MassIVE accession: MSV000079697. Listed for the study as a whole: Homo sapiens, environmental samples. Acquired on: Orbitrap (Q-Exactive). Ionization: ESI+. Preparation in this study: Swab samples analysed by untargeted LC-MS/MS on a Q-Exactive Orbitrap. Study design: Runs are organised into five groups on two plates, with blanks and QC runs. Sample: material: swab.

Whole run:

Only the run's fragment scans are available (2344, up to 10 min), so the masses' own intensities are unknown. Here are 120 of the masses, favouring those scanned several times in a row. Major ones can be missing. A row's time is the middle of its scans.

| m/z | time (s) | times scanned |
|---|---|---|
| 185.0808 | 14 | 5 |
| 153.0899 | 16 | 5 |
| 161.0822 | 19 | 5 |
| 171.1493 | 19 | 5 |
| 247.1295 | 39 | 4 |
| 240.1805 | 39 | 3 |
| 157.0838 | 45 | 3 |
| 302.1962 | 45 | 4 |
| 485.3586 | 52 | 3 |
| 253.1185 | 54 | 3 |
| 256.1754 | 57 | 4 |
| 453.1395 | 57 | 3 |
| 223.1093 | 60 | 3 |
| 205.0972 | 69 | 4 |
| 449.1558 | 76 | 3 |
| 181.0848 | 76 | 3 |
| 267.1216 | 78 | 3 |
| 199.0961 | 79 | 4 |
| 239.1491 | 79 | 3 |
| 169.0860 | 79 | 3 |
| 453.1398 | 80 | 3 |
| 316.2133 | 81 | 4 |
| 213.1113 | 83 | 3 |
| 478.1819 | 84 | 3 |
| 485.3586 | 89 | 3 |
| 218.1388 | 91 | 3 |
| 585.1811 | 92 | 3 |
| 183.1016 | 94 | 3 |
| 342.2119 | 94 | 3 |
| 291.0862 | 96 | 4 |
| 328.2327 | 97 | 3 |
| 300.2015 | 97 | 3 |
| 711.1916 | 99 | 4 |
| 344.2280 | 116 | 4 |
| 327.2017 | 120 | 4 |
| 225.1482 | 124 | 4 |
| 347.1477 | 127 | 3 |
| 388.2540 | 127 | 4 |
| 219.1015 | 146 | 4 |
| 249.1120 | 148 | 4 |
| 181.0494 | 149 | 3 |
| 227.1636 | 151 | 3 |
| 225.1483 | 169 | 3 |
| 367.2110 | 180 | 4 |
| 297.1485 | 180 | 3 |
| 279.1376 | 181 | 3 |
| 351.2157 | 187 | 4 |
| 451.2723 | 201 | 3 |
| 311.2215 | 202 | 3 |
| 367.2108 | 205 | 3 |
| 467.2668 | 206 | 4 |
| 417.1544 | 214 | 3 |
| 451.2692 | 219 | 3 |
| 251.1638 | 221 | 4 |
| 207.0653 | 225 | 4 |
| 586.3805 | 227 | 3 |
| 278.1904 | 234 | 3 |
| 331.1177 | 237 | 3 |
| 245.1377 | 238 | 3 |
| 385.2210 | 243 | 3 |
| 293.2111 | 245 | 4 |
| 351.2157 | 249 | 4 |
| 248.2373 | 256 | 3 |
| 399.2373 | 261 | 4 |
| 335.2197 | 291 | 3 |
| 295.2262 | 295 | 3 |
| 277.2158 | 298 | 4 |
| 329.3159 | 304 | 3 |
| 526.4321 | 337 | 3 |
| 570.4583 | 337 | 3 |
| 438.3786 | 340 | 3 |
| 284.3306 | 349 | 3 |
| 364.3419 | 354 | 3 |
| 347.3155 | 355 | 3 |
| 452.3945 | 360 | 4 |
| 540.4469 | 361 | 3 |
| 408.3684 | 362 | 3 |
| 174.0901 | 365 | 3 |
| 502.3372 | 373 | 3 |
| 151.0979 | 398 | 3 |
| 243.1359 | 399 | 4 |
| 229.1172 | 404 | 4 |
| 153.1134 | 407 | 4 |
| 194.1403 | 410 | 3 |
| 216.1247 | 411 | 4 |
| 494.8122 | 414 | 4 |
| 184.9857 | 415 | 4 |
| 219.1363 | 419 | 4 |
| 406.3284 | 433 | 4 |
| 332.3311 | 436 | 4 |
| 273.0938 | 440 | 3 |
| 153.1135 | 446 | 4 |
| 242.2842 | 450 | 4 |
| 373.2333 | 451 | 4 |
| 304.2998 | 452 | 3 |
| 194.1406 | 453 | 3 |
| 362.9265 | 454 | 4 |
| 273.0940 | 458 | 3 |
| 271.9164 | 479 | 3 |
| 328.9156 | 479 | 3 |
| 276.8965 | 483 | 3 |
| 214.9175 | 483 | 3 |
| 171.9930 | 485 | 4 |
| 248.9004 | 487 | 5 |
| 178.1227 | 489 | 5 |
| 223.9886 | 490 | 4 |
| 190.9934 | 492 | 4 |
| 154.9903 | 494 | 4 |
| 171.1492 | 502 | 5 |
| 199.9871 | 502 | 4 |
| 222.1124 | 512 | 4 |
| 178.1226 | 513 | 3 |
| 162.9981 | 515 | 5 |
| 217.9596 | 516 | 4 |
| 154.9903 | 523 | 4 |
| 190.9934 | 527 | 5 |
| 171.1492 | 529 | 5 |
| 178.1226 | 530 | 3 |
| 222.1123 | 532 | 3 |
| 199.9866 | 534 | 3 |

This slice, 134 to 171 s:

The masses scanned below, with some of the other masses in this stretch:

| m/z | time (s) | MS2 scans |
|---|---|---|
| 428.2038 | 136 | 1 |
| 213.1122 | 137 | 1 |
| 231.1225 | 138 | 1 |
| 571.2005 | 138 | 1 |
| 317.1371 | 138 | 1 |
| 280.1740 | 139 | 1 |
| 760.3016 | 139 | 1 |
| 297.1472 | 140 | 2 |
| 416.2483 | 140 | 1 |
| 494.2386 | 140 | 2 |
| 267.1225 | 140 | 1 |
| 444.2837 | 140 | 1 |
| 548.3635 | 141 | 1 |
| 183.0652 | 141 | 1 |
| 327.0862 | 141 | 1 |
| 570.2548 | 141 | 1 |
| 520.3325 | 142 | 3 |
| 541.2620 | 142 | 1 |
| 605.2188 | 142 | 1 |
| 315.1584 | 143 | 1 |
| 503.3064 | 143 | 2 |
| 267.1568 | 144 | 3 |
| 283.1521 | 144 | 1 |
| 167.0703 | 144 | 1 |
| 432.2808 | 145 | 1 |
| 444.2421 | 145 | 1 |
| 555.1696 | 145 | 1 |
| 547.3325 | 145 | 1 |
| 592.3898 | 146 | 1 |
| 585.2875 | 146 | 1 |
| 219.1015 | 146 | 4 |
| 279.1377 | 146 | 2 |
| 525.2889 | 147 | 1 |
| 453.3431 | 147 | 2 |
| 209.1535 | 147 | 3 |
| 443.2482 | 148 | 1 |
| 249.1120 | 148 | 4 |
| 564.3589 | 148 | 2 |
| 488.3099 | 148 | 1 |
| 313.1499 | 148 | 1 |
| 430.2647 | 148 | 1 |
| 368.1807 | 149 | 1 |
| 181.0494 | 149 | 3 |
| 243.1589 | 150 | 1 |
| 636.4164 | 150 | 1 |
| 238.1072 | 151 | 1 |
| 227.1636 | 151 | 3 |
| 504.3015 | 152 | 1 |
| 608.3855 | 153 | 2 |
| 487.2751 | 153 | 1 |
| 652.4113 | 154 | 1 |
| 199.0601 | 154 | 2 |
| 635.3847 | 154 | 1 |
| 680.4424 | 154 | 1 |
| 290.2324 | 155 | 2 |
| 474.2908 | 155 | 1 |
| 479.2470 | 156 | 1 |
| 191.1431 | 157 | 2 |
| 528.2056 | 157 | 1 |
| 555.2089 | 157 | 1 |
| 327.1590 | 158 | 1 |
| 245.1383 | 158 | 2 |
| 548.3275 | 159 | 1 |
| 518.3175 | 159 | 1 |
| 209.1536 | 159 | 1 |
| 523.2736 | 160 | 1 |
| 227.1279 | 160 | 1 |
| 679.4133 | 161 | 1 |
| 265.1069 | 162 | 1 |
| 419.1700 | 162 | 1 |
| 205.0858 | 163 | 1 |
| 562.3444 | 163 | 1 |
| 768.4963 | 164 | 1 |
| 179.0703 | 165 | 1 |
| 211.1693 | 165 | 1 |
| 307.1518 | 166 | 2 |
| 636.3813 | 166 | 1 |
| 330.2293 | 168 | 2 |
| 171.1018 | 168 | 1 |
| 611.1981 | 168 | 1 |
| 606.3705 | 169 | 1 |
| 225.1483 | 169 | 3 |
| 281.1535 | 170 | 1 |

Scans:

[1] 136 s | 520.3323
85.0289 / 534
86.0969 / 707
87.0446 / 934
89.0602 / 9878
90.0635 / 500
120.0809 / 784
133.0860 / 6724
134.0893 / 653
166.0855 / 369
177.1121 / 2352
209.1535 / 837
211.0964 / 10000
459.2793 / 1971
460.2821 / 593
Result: [M+NH4]+ of C22H46O12, probably undecaethylene glycol, OCCOCCOCCOCCOCCOCCOCCOCCOCCOCCOCCO. Class: Organooxygen compounds.
Possible structures for C22H46O12 [M+NH4]+ (probability): undecaethylene glycol, OCCOCCOCCOCCOCCOCCOCCOCCOCCOCCOCCO (0.84); not listed (0.16)
Assigned peaks: 459.2793 C20H43O11+ from *OCCOCCOCCOCCOCCOCCOCCOCCOCCOCCO; 211.0964 C11H15O4+; 209.1535 C13H21O2+; 177.1121 C8H17O4+ from *CCOCCOCCOCCO; 133.0860 C6H13O3+ from *CCOCCOCCO; 89.0602 C4H9O2+ from *CCOCCO; 87.0446 C4H7O2+; 85.0289 C4H5O2+

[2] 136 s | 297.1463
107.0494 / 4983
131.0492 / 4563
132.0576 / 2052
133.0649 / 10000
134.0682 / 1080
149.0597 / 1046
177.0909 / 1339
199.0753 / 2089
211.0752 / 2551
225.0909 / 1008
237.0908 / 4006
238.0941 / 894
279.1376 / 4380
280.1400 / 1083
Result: Low-mass fragments fit 107.0494 C7H7O+. Ranked ion formulas (unconfirmed): C17H22NaO3+ 0.12; C14H22ClN4O+ 0.09.

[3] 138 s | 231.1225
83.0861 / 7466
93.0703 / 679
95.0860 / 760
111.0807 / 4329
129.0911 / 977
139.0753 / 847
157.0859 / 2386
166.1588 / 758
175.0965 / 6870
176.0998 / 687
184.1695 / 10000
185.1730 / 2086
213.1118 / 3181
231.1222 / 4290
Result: C11H19O5+; most likely C11H18O5 as [M+H]+. No structure assigned.
Possible structures for C11H18O5 [M+H]+ (probability): 8-(oxiran-2-ylmethoxy)-8-oxooctanoic acid, O=C(O)CCCCCCC(=O)OCC1CO1 (0.23); not listed (0.77)
Assigned peaks: 231.1222 C11H19O5+ precursor; 213.1118 C11H17O4+ (loss of H2O); 175.0965 C8H15O4+ (loss of C3H4O); 157.0859 C8H13O3+ (loss of C3H6O2); 139.0753 C8H11O2+ (loss of C3H8O3); 129.0911 C7H13O2+; 111.0807 C7H11O+; 95.0860 C7H11+; 93.0703 C7H9+; 83.0861 C6H11+

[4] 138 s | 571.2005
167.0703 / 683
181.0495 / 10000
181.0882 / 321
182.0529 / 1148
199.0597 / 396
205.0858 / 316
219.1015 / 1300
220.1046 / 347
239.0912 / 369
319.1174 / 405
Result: C26H35O14+; most likely C26H34O14 as [M+H]+. No structure assigned.
Assigned peaks: 319.1174 C17H19O6+; 219.1015 C13H15O3+; 181.0495 C9H9O4+; 167.0703 C9H11O3+

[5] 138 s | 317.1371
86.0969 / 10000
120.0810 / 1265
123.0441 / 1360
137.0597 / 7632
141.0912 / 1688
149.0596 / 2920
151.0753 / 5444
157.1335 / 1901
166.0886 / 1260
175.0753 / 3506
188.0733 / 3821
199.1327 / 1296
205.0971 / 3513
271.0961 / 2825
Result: Neutral losses: C2H6O to 271.0961. Low-mass fragments fit 157.1335 C8H17N2O+, 141.0912 C8H13O2+, 123.0441 C7H7O2+, 120.0810 C8H10N+, 86.0969 C5H12N+. Often a marker: 86.0969 (leucine or isoleucine immonium); isomers are possible. Ranked ion formulas (unconfirmed): C12H22N4O4P+ 0.18.

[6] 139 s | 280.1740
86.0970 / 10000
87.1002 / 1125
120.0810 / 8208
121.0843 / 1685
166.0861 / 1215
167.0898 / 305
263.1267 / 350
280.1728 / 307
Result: Low-mass fragments fit 120.0810 C8H10N+, 86.0970 C5H12N+. Often a marker: 120.0810 (phenylalanine immonium), 86.0970 (leucine or isoleucine immonium); isomers are possible.

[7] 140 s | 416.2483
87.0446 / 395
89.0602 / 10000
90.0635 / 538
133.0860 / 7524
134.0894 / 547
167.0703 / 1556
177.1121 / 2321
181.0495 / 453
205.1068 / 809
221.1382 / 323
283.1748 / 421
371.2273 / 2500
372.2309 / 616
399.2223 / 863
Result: C17H38NO10+; most likely C17H34O10 as [M+NH4]+. No structure assigned.
Possible structures for C17H34O10 [M+NH4]+ (probability): O=C(O)CCOCCOCCOCCOCCOCCOCCOCCO (0.17); O=COCCOCCOCCOCCOCCOCCOCCOCCO (in silico) (0.08); not listed (0.75)
Assigned peaks: 399.2223 C17H35O10+ (loss of NH3); 371.2273 C16H35O9+ (loss of CH3NO); 283.1748 C12H27O7+; 205.1068 C9H17O5+; 181.0495 C9H9O4+; 177.1121 C8H17O4+; 167.0703 C9H11O3+; 133.0860 C6H13O3+; 89.0602 C4H9O2+

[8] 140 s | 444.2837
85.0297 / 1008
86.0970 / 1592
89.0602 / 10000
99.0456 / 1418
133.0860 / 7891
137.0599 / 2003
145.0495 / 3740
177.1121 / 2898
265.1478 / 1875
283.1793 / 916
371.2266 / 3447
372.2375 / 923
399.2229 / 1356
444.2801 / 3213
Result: Low-mass fragments fit 133.0860 C6H13O3+, 89.0602 C4H9O2+, 86.0970 C5H12N+. Often a marker: 133.0860 (polyethylene glycol unit), 89.0602 (polyethylene glycol unit), 86.0970 (leucine or isoleucine immonium); isomers are possible.

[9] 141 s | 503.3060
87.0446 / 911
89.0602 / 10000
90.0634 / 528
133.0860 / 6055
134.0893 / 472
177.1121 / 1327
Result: Appears at about the same time as scan 1, and the two masses fit one molecule, C22H46O12, as [M+NH4]+ there and [M+H]+ here. [M+H]+, C22H46O12, OCCOCCOCCOCCOCCOCCOCCOCCOCCOCCOCCO, undecaethylene glycol [level 2]. Class: Organic oxygen compounds / Organooxygen compounds.
Assigned peaks: 177.1121 C8H17O4+ from *CCOCCOCCOCCO; 133.0860 C6H13O3+ from *CCOCCOCCO; 89.0602 C4H9O2+ from *CCOCCO; 87.0446 C4H7O2+

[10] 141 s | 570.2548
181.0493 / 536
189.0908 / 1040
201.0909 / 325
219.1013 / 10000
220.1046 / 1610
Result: Tentatively 5'-Methoxyisolariciresinol 3alpha-O-beta-glucopyranoside, COc1cc2c(cc1O)C(c1cc(OC)c(O)c(OC)c1)C(COC1OC(CO)C(O)C(O)C1O)C(CO)C2 or a related isomer (C27H36O12, [M+NH4]+). Class: Lignan glycosides.
Possible structures for C27H36O12 [M+NH4]+ (probability): 5'-Methoxyisolariciresinol 3alpha-O-beta-glucopyranoside, COc1cc2c(cc1O)C(c1cc(OC)c(O)c(OC)c1)C(COC1OC(CO)C(O)C(O)C1O)C(CO)C2 (0.18); Lyoniside, COc1cc(C2c3c(cc(OC)c(O)c3OC)CC(CO)C2COC2OCC(O)C(O)C2O)cc(OC)c1O (0.13); not listed (0.69)
Assigned peaks: 219.1013 C13H15O3+; 189.0908 C12H13O2+; 181.0493 C9H9O4+

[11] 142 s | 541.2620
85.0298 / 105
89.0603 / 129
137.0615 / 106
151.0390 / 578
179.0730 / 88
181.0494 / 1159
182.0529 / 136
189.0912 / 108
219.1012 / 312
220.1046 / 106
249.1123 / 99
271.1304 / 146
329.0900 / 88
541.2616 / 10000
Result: Elutes with scan 1, and together they fit one molecule, C22H46O12, as [M+NH4]+ there and [M+K]+ here. [M+K]+ of C22H46O12, probably undecaethylene glycol, OCCOCCOCCOCCOCCOCCOCCOCCOCCOCCOCCO. Class: Organooxygen compounds. This ion alone may not settle the call.
Assigned peaks: 541.2616 C22H46KO12+ precursor; 271.1304 C12H24KO4+; 249.1123 C14H17O4+; 219.1012 C13H15O3+; 189.0912 C12H13O2+; 181.0494 C9H9O4+; 151.0390 C8H7O3+; 89.0603 C4H9O2+ from *CCOCCO

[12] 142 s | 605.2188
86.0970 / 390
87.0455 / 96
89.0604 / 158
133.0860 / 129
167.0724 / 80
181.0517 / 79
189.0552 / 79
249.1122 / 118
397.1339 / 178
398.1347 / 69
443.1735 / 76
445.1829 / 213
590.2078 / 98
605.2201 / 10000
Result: Low-mass fragments fit 133.0860 C6H13O3+, 89.0604 C4H9O2+, 86.0970 C5H12N+. Often a marker: 133.0860 (polyethylene glycol unit), 89.0604 (polyethylene glycol unit), 86.0970 (leucine or isoleucine immonium); isomers are possible.

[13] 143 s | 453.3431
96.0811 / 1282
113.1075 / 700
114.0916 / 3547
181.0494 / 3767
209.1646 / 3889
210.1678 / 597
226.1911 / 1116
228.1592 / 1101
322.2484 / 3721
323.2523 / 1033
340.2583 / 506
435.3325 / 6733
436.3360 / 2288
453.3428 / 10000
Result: Best ion formula, uncertain: C24H45N4O4+.
Assigned peaks: 453.3428 C24H45N4O4+ precursor; 435.3325 C24H43N4O3+ (loss of H2O); 340.2583 C18H34N3O3+; 322.2484 C18H32N3O2+; 228.1592 C12H22NO3+; 226.1911 C12H24N3O+; 209.1646 C12H21N2O+; 181.0494 C9H9O4+; 114.0916 C6H12NO+; 113.1075 C6H13N2+; 96.0811 C6H10N+

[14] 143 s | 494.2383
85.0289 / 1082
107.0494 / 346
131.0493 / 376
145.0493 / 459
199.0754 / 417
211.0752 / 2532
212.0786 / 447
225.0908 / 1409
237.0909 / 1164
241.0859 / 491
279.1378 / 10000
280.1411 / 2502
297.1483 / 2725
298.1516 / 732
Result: C25H36NO9+; most likely C25H32O9 as [M+NH4]+. No structure assigned.

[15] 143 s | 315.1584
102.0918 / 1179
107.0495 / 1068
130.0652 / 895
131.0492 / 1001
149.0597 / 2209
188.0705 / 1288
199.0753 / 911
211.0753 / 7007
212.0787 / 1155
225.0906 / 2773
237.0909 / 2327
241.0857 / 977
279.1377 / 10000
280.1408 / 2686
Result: C19H23O4+; most likely C19H22O4 as [M+H]+. No structure assigned.
Possible structures for C19H22O4 [M+H]+ (probability): Oc1ccc2cc1Oc1ccc(cc1)CCC(O)CC(O)CC2 (0.11); not listed (0.89)
Assigned peaks: 279.1377 C19H19O2+ (loss of 2 H2O); 241.0857 C15H13O3+ (loss of C4H10O); 237.0909 C16H13O2+; 225.0906 C15H13O2+ (loss of C4H10O2); 211.0753 C14H11O2+; 199.0753 C13H11O2+; 149.0597 C9H9O2+; 131.0492 C9H7O+; 107.0495 C7H7O+

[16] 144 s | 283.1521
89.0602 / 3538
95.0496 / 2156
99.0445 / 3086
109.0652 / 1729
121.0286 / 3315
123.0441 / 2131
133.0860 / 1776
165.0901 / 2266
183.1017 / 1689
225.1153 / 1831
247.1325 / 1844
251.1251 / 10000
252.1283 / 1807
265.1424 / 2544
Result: Neutral losses: H2O to 265.1424, CH4O to 251.1251. Low-mass fragments fit 133.0860 C6H13O3+, 123.0441 C7H7O2+, 99.0445 C5H7O2+, 89.0602 C4H9O2+. Often a marker: 133.0860 (polyethylene glycol unit), 89.0602 (polyethylene glycol unit); isomers are possible.

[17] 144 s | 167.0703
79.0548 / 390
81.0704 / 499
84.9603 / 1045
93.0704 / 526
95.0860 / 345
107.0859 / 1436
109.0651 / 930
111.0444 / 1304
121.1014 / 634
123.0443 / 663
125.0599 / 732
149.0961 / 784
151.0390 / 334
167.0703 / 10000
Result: Neutral losses: C2H2O to 125.0599, C2H2O3 to 93.0704, C3H2O3 to 81.0704. Low-mass fragments fit 125.0599 C7H9O2+, 123.0443 C7H7O2+, 111.0444 C6H7O2+, 109.0651 C7H9O+, 107.0859 C8H11+, 95.0860 C7H11+, 93.0704 C7H9+, 81.0704 C6H9+, 79.0548 C6H7+.

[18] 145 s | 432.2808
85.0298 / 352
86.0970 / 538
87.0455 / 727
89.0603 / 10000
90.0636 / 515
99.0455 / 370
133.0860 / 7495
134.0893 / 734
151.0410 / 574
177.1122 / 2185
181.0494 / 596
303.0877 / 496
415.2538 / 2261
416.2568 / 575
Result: [M+NH4]+ of C18H38O10, probably Nonaethylene glycol, OCCOCCOCCOCCOCCOCCOCCOCCOCCO. Class: Organooxygen compounds.
Possible structures for C18H38O10 [M+NH4]+ (probability): Nonaethylene glycol, OCCOCCOCCOCCOCCOCCOCCOCCOCCO (0.85); not listed (0.15)
Assigned peaks: 415.2538 C18H39O10+ (loss of NH3); 181.0494 C9H9O4+; 177.1122 C8H17O4+ from *CCOCCOCCOCCO; 133.0860 C6H13O3+ from *CCOCCOCCO; 89.0603 C4H9O2+ from *CCOCCO

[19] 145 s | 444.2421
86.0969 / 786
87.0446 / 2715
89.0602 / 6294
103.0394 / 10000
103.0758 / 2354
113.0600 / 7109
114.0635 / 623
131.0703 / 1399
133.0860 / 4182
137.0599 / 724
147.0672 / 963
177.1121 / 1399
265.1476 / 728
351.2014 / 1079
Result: Best ion formula, uncertain: C18H38NO11+.
Assigned peaks: 351.2014 C16H31O8+ (loss of C2H7NO3); 177.1121 C8H17O4+; 137.0599 C8H9O2+; 133.0860 C6H13O3+; 131.0703 C6H11O3+; 113.0600 C6H9O2+; 103.0758 C5H11O2+; 103.0394 C4H7O3+; 89.0602 C4H9O2+; 87.0446 C4H7O2+

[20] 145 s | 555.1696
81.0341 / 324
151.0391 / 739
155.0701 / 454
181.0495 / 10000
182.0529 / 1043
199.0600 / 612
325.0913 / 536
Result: C25H31O14+; most likely C25H30O14 as [M+H]+. No structure assigned. Class: Tannins.
Assigned peaks: 325.0913 C15H17O8+; 199.0600 C9H11O5+; 181.0495 C9H9O4+; 155.0701 C8H11O3+; 151.0391 C8H7O3+

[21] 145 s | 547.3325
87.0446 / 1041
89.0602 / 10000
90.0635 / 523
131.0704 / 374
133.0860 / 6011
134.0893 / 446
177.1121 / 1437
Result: [M+H]+ of C24H50O13, probably dodecaethylene glycol, OCCOCCOCCOCCOCCOCCOCCOCCOCCOCCOCCOCCO. Class: Organooxygen compounds.
Possible structures for C24H50O13 [M+H]+ (probability): dodecaethylene glycol, OCCOCCOCCOCCOCCOCCOCCOCCOCCOCCOCCOCCO (0.84); not listed (0.16)
Assigned peaks: 177.1121 C8H17O4+ from *CCOCCOCCOCCO; 133.0860 C6H13O3+ from *CCOCCOCCO; 89.0602 C4H9O2+ from *CCOCCO; 87.0446 C4H7O2+

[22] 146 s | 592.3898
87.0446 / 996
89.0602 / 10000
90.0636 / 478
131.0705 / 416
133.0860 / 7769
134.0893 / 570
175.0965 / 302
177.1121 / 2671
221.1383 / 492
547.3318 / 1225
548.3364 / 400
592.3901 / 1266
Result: C26H58NO13+; most likely C26H54O13 as [M+NH4]+. No structure assigned. Class: Organooxygen compounds.
Possible structures for C26H54O13 [M+NH4]+ (probability): CCOCCOCCOCCOCCOCCOCCOCCOCCOCCOCCOCCOCCO (0.43); OCCOCCOCCOCCOCCOCCCCOCCOCCOCCOCCOCCOCCO (0.05); not listed (0.52)
Assigned peaks: 592.3901 C26H58NO13+ precursor; 547.3318 C24H51O13+ (loss of C2H7N); 221.1383 C10H21O5+; 177.1121 C8H17O4+; 133.0860 C6H13O3+; 131.0705 C6H11O3+; 89.0602 C4H9O2+; 87.0446 C4H7O2+

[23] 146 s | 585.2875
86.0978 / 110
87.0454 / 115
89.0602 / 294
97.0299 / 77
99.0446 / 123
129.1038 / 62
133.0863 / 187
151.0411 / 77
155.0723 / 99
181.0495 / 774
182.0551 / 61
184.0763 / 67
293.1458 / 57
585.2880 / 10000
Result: Appears at about the same time as scan 21, and the two masses fit one molecule, C24H50O13, as [M+H]+ there and [M+K]+ here. From this scan alone: Low-mass fragments fit 133.0863 C6H13O3+, 99.0446 C5H7O2+, 89.0602 C4H9O2+. Often a marker: 133.0863 (polyethylene glycol unit), 89.0602 (polyethylene glycol unit); isomers are possible.

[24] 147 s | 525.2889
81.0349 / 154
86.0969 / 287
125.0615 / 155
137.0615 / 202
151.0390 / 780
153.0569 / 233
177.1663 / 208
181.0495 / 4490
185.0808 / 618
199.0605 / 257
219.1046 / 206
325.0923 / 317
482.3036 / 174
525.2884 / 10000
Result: Appears at about the same time as scan 1, and the two masses fit one molecule, C22H46O12, as [M+NH4]+ there and [M+Na]+ here. [M+Na]+ of C22H46O12, probably undecaethylene glycol, OCCOCCOCCOCCOCCOCCOCCOCCOCCOCCOCCO. Class: Organooxygen compounds. This ion alone may not settle the call.
Assigned peaks: 525.2884 C22H46NaO12+ precursor; 199.0605 C9H11O5+; 185.0808 C9H13O4+; 181.0495 C9H9O4+; 151.0390 C8H7O3+

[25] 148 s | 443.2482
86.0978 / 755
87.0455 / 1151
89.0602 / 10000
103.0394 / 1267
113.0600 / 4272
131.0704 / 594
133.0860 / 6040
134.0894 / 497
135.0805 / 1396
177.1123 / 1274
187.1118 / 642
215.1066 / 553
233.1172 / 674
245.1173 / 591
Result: C19H39O11+; most likely C19H38O11 as [M+H]+. No structure assigned.
Possible structures for C19H38O11 [M+H]+ (probability): O=C(O)CCOCCOCCOCCOCCOCCOCCOCCOCCO (0.18); COC(=O)COCCOCCOCCOCCOCCOCCOCCOCCO (0.06); not listed (0.76)
Assigned peaks: 233.1172 C14H17O3+; 215.1066 C14H15O2+; 187.1118 C13H15O+; 177.1123 C8H17O4+; 135.0805 C9H11O+; 133.0860 C6H13O3+; 131.0704 C6H11O3+; 113.0600 C6H9O2+; 103.0394 C4H7O3+; 89.0602 C4H9O2+

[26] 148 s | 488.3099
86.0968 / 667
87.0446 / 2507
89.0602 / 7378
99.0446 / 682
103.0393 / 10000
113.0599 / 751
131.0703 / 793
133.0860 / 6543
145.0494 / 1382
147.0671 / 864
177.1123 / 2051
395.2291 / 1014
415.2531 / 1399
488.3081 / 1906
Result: Low-mass fragments fit 133.0860 C6H13O3+, 131.0703 C6H11O3+, 113.0599 C6H9O2+, 103.0393 C4H7O3+, 99.0446 C5H7O2+, 89.0602 C4H9O2+, 87.0446 C4H7O2+, 86.0968 C5H12N+. Often a marker: 133.0860 (polyethylene glycol unit), 89.0602 (polyethylene glycol unit); isomers are possible.

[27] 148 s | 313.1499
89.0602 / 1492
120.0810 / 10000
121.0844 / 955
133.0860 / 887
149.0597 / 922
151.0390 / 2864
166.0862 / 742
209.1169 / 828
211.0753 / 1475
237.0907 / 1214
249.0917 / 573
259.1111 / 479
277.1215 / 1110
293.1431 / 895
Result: Low-mass fragments fit 133.0860 C6H13O3+, 120.0810 C8H10N+, 89.0602 C4H9O2+. Often a marker: 120.0810 (phenylalanine immonium); isomers are possible.

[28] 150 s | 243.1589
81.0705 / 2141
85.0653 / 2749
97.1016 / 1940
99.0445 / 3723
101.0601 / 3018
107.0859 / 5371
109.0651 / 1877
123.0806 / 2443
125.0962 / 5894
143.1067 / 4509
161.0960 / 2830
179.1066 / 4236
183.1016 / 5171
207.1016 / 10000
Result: Neutral losses: C6H10O4 to 97.1016. Low-mass fragments fit 143.1067 C8H15O2+, 125.0962 C8H13O+, 123.0806 C8H11O+, 109.0651 C7H9O+, 107.0859 C8H11+, 101.0601 C5H9O2+, 99.0445 C5H7O2+, 97.1016 C7H13+, 85.0653 C5H9O+, 81.0705 C6H9+.

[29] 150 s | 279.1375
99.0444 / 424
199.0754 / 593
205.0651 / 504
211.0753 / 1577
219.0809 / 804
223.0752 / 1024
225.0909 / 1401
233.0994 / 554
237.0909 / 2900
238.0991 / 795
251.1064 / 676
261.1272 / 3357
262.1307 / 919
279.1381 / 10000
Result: Comes out with scan 15, and the two masses fit one molecule, C19H22O4, as [M+H]+ there and [M+H-2H2O]+ here. So this ion is probably C19H19O2+.
Possible structures for C19H18O2 [M+H]+ (probability): Oc1ccc2cc1-c1cc(ccc1O)CCC=CC=CC2 (0.25); not listed (0.75)
Assigned peaks: 279.1381 C19H19O2+ precursor; 261.1272 C19H17O+ (loss of H2O); 251.1064 C17H15O2+ (loss of C2H4); 238.0991 C16H14O2+•; 237.0909 C16H13O2+ (loss of C3H6); 225.0909 C15H13O2+ (loss of C4H6); 223.0752 C15H11O2+ (loss of C4H8); 219.0809 C16H11O+ (loss of C3H8O); 211.0753 C14H11O2+ (loss of C5H8); 205.0651 C15H9O+ (loss of C4H10O); 199.0754 C13H11O2+ (loss of C6H8); 99.0444 C5H7O2+

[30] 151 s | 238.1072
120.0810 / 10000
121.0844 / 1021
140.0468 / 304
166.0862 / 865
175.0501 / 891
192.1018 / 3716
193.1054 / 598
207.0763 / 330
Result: Tentatively N-lactoyl-phenylalanine, CC(O)C(=O)NC(Cc1ccccc1)C(=O)O (C12H15NO4, [M+H]+). Class: Carboxylic acids and derivatives.
Possible structures for C12H15NO4 [M+H]+ (probability): N-lactoyl-phenylalanine, CC(O)C(=O)NC(Cc1ccccc1)C(=O)O (0.58); 3-hydroxypropionyl phenylalanine, O=C(CCO)NC(Cc1ccccc1)C(=O)O (0.07); not listed (0.35)
Assigned peaks: 192.1018 C11H14NO2+ (loss of CH2O2); 166.0862 C9H12NO2+ (loss of C3H4O2); 120.0810 C8H10N+

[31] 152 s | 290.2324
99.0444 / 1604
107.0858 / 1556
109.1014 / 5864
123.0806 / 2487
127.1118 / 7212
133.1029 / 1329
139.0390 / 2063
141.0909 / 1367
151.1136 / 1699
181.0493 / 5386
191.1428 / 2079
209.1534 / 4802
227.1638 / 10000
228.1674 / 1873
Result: C15H32NO4+; most likely C15H28O4 as [M+NH4]+. No structure assigned.
Assigned peaks: 227.1638 C13H23O3+; 209.1534 C13H21O2+; 191.1428 C13H19O+; 141.0909 C8H13O2+; 127.1118 C8H15O+; 123.0806 C8H11O+; 109.1014 C8H13+; 107.0858 C8H11+; 99.0444 C5H7O2+

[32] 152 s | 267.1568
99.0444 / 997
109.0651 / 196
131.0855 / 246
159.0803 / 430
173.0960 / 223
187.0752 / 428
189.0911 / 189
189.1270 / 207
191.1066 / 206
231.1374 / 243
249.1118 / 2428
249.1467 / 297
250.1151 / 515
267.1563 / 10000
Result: Composition C13H24NaO4+; not identified further. This ion alone may not settle the call.

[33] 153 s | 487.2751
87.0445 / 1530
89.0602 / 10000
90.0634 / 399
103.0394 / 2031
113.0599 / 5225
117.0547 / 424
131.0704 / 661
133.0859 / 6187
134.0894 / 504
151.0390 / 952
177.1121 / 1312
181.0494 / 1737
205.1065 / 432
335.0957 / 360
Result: C21H43O12+; most likely C21H42O12 as [M+H]+. No structure assigned. Class: Carboxylic acids and derivatives.
Possible structures for C21H42O12 [M+H]+ (probability): O=C(O)CCOCCOCCOCCOCCOCCOCCOCCOCCOCCO (0.20); COC(=O)COCCOCCOCCOCCOCCOCCOCCOCCOCCO (0.09); O=COCCOCCOCCOCCOCCOCCOCCOCCOCCOCCO (in silico) (0.06); not listed (0.65)
Assigned peaks: 205.1065 C9H17O5+; 181.0494 C9H9O4+; 177.1121 C8H17O4+; 151.0390 C8H7O3+; 133.0859 C6H13O3+; 131.0704 C6H11O3+; 117.0547 C5H9O3+; 113.0599 C6H9O2+; 103.0394 C4H7O3+; 89.0602 C4H9O2+; 87.0445 C4H7O2+

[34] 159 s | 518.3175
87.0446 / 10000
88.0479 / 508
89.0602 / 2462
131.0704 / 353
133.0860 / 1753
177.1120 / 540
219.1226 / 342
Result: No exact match. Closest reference: undecaethylene glycol, OCCOCCOCCOCCOCCOCCOCCOCCOCCOCCOCCO ([M+NH4]+ 520.3328), shifted by -2.0157 (-H2). Formula C22H44O12, [M+NH4]+. Most simply two fewer hydrogens (one more ring or double bond), position undetermined. The formula is firmer than the structure.
Assigned peaks: 219.1226 C10H19O5+; 177.1120 C8H17O4+; 133.0860 C6H13O3+; 131.0704 C6H11O3+; 89.0602 C4H9O2+; 87.0446 C4H7O2+

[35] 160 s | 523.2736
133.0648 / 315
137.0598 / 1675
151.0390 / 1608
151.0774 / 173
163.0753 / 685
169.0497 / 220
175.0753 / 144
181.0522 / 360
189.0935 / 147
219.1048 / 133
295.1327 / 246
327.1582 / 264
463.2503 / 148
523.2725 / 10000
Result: Appears at about the same time as scan 34, and the two masses fit one molecule, C22H44O12, as [M+NH4]+ there and [M+Na]+ here. The ion is then C22H44NaO12+.
Assigned peaks: 523.2725 C22H44NaO12+ precursor; 463.2503 C20H40NaO10+ (loss of C2H4O2); 175.0753 C11H11O2+; 169.0497 C8H9O4+; 163.0753 C10H11O2+; 151.0390 C8H7O3+; 137.0598 C8H9O2+; 133.0648 C9H9O+

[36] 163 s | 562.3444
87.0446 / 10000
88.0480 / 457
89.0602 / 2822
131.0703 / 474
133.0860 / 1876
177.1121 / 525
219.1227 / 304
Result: C24H52NO13+; most likely C24H48O13 as [M+NH4]+. No structure assigned. Class: Organooxygen compounds.
Possible structures for C24H48O13 [M+NH4]+ (probability): CC(=O)OCCOCCOCCOCCOCCOCCOCCOCCOCCOCCOCCO (in silico) (0.22); not listed (0.78)
Assigned peaks: 177.1121 C8H17O4+; 133.0860 C6H13O3+; 131.0703 C6H11O3+; 89.0602 C4H9O2+; 87.0446 C4H7O2+

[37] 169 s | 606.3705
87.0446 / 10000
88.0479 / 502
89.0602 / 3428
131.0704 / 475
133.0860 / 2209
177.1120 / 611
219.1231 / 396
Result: C26H56NO14+; most likely C26H52O14 as [M+NH4]+. No structure assigned. Class: Carboxylic acids and derivatives.
Possible structures for C26H52O14 [M+NH4]+ (probability): CC(=O)OCCOCCOCCOCCOCCOCCOCCOCCOCCOCCOCCOCCO (in silico) (0.23); not listed (0.77)
Assigned peaks: 177.1120 C8H17O4+; 133.0860 C6H13O3+; 131.0704 C6H11O3+; 89.0602 C4H9O2+; 87.0446 C4H7O2+

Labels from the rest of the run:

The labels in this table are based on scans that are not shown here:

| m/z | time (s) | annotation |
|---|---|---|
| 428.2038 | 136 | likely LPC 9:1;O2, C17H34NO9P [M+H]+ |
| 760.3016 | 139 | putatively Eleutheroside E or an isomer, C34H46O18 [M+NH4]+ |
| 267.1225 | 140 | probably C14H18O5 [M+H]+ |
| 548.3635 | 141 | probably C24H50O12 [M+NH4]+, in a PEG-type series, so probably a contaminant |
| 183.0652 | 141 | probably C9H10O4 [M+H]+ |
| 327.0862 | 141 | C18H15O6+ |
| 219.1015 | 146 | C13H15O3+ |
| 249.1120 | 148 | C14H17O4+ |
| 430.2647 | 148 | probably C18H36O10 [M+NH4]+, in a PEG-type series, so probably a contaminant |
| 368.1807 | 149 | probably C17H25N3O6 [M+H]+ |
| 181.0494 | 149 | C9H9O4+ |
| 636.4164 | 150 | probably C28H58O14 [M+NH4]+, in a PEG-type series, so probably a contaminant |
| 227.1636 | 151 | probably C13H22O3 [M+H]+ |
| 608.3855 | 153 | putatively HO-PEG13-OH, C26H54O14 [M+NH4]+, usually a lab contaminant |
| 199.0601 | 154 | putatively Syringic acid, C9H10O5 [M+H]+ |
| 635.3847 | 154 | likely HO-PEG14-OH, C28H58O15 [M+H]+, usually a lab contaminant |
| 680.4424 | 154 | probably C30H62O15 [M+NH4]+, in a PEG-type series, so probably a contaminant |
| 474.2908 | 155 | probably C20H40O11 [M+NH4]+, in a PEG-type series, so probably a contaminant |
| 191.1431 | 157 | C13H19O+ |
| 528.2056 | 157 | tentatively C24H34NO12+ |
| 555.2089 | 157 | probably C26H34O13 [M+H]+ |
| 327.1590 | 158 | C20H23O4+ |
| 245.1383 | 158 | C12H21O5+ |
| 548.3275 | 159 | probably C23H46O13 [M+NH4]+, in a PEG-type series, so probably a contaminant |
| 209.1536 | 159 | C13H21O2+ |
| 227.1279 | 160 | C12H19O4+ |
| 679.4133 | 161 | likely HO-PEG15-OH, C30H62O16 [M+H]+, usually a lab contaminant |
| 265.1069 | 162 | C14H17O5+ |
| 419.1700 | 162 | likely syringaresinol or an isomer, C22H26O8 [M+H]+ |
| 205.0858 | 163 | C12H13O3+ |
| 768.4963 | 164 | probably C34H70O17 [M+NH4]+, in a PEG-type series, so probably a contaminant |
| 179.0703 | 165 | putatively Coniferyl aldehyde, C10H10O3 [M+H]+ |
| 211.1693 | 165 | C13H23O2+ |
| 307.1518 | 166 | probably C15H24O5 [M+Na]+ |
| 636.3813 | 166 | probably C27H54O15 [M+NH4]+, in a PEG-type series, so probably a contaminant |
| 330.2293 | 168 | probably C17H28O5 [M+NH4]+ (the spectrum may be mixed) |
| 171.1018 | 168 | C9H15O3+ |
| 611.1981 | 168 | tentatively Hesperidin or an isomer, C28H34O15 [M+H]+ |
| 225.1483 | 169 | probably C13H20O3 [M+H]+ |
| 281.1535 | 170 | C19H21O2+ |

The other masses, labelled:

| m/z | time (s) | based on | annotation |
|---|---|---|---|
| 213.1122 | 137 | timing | probably [M+H-H2O]+ of the molecule that gives 231.1225 (C11H18O5) |
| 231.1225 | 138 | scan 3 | probably C11H18O5 [M+H]+ |
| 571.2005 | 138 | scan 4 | probably C26H34O14 [M+H]+ |
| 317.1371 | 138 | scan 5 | unlabelled |
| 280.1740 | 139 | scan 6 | unlabelled |
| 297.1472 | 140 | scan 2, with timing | probably [M+H-H2O]+ of the molecule that gives 315.1584 (C19H22O4) |
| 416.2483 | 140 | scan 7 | probably C17H34O10 [M+NH4]+, in a PEG-type series, so probably a contaminant |
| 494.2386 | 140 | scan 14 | probably C25H32O9 [M+NH4]+ |
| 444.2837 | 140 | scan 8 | unlabelled |
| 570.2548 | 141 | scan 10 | tentatively 5'-Methoxyisolariciresinol 3alpha-O-beta-glucopyranoside or an isomer, C27H36O12 [M+NH4]+ |
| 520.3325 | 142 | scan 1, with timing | probably [M+NH4]+ of the molecule that gives 503.3064 (putatively undecaethylene glycol), usually a lab contaminant |
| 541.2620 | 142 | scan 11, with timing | probably [M+K]+ of the molecule that gives 503.3064 (putatively undecaethylene glycol), usually a lab contaminant |
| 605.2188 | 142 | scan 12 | unlabelled |
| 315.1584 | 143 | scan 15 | probably C19H22O4 [M+H]+ |
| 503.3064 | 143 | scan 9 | putatively undecaethylene glycol, C22H46O12 [M+H]+, usually a lab contaminant |
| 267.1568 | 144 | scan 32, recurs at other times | probably C13H24NaO4+ (perhaps background, or a peak's tail) |
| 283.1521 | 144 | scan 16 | unlabelled |
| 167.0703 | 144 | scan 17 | unlabelled |
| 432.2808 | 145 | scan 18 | likely Nonaethylene glycol, C18H38O10 [M+NH4]+, usually a lab contaminant |
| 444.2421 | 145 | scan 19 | tentatively C18H38NO11+ |
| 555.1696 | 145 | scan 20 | probably C25H30O14 [M+H]+ |
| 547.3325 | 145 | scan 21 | likely dodecaethylene glycol, C24H50O13 [M+H]+, usually a lab contaminant |
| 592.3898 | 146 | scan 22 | probably C26H54O13 [M+NH4]+, in a PEG-type series, so probably a contaminant |
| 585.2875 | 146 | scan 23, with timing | probably [M+K]+ of the molecule that gives 547.3325 (likely dodecaethylene glycol), usually a lab contaminant |
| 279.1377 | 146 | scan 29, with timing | probably [M+H-2H2O]+ of the molecule that gives 315.1584 (C19H22O4) |
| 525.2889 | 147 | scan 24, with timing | probably [M+Na]+ of the molecule that gives 503.3064 (putatively undecaethylene glycol), usually a lab contaminant |
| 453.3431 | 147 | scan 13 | tentatively C24H45N4O4+ |
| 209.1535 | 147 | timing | probably [M+H-H2O]+ of the molecule that gives 227.1636 (C13H22O3) |
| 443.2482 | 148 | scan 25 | probably C19H38O11 [M+H]+ |
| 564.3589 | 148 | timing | probably [M+NH4]+ of the molecule that gives 547.3325 (likely dodecaethylene glycol), usually a lab contaminant |
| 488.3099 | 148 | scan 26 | unlabelled |
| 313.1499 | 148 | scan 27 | unlabelled |
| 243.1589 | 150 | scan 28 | unlabelled |
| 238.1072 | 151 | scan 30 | tentatively N-lactoyl-phenylalanine, C12H15NO4 [M+H]+ |
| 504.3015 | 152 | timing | probably [M+NH4]+ of the molecule that gives 487.2751 (C21H42O12) |
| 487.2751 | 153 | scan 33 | probably C21H42O12 [M+H]+ |
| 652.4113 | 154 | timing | probably [M+NH4]+ of the molecule that gives 635.3847 (likely HO-PEG14-OH), usually a lab contaminant |
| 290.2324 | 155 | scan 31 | probably C15H28O4 [M+NH4]+ |
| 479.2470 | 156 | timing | probably [M+Na]+ of the molecule that gives 474.2908 (C20H40O11), in a PEG-type series, so probably a contaminant |
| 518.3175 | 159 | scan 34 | probably C22H44O12 [M+NH4]+, in a PEG-type series, so probably a contaminant |
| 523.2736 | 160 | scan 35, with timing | probably [M+Na]+ of the molecule that gives 518.3175 (C22H44O12), in a PEG-type series, so probably a contaminant |
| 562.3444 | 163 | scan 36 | probably C24H48O13 [M+NH4]+, in a PEG-type series, so probably a contaminant |
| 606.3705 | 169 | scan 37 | probably C26H52O14 [M+NH4]+, in a PEG-type series, so probably a contaminant |

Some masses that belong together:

- At 138 s, 2 masses probably come from one molecule, C11H18O5: 231.1225 [M+H]+ and 213.1122 [M+H-H2O]+.
- At 143 s, 3 masses probably come from one molecule, C19H22O4: 315.1584 [M+H]+, 297.1472 [M+H-H2O]+ and 279.1377 [M+H-2H2O]+.
- At 143 s, 4 masses probably come from one molecule, putatively undecaethylene glycol (C22H46O12), usually a lab contaminant: 503.3064 [M+H]+, 525.2889 [M+Na]+, 520.3325 [M+NH4]+ and 541.2620 [M+K]+.
- At 145 s, 3 masses probably come from one molecule, likely dodecaethylene glycol (C24H50O13), usually a lab contaminant: 547.3325 [M+H]+, 564.3589 [M+NH4]+ and 585.2875 [M+K]+.
- At 151 s, 2 masses probably come from one molecule, C13H22O3: 227.1636 [M+H]+ and 209.1535 [M+H-H2O]+.
- At 153 s, 2 masses probably come from one molecule, C21H42O12: 487.2751 [M+H]+ and 504.3015 [M+NH4]+.
- At 154 s, 2 masses probably come from one molecule, likely HO-PEG14-OH (C28H58O15), usually a lab contaminant: 635.3847 [M+H]+ and 652.4113 [M+NH4]+.
- At 155 s, 2 masses probably come from one molecule, C20H40O11, in a PEG-type series, so probably a contaminant: 474.2908 [M+NH4]+ and 479.2470 [M+Na]+.
- At 159 s, 2 masses probably come from one molecule, C22H44O12, in a PEG-type series, so probably a contaminant: 518.3175 [M+NH4]+ and 523.2736 [M+Na]+.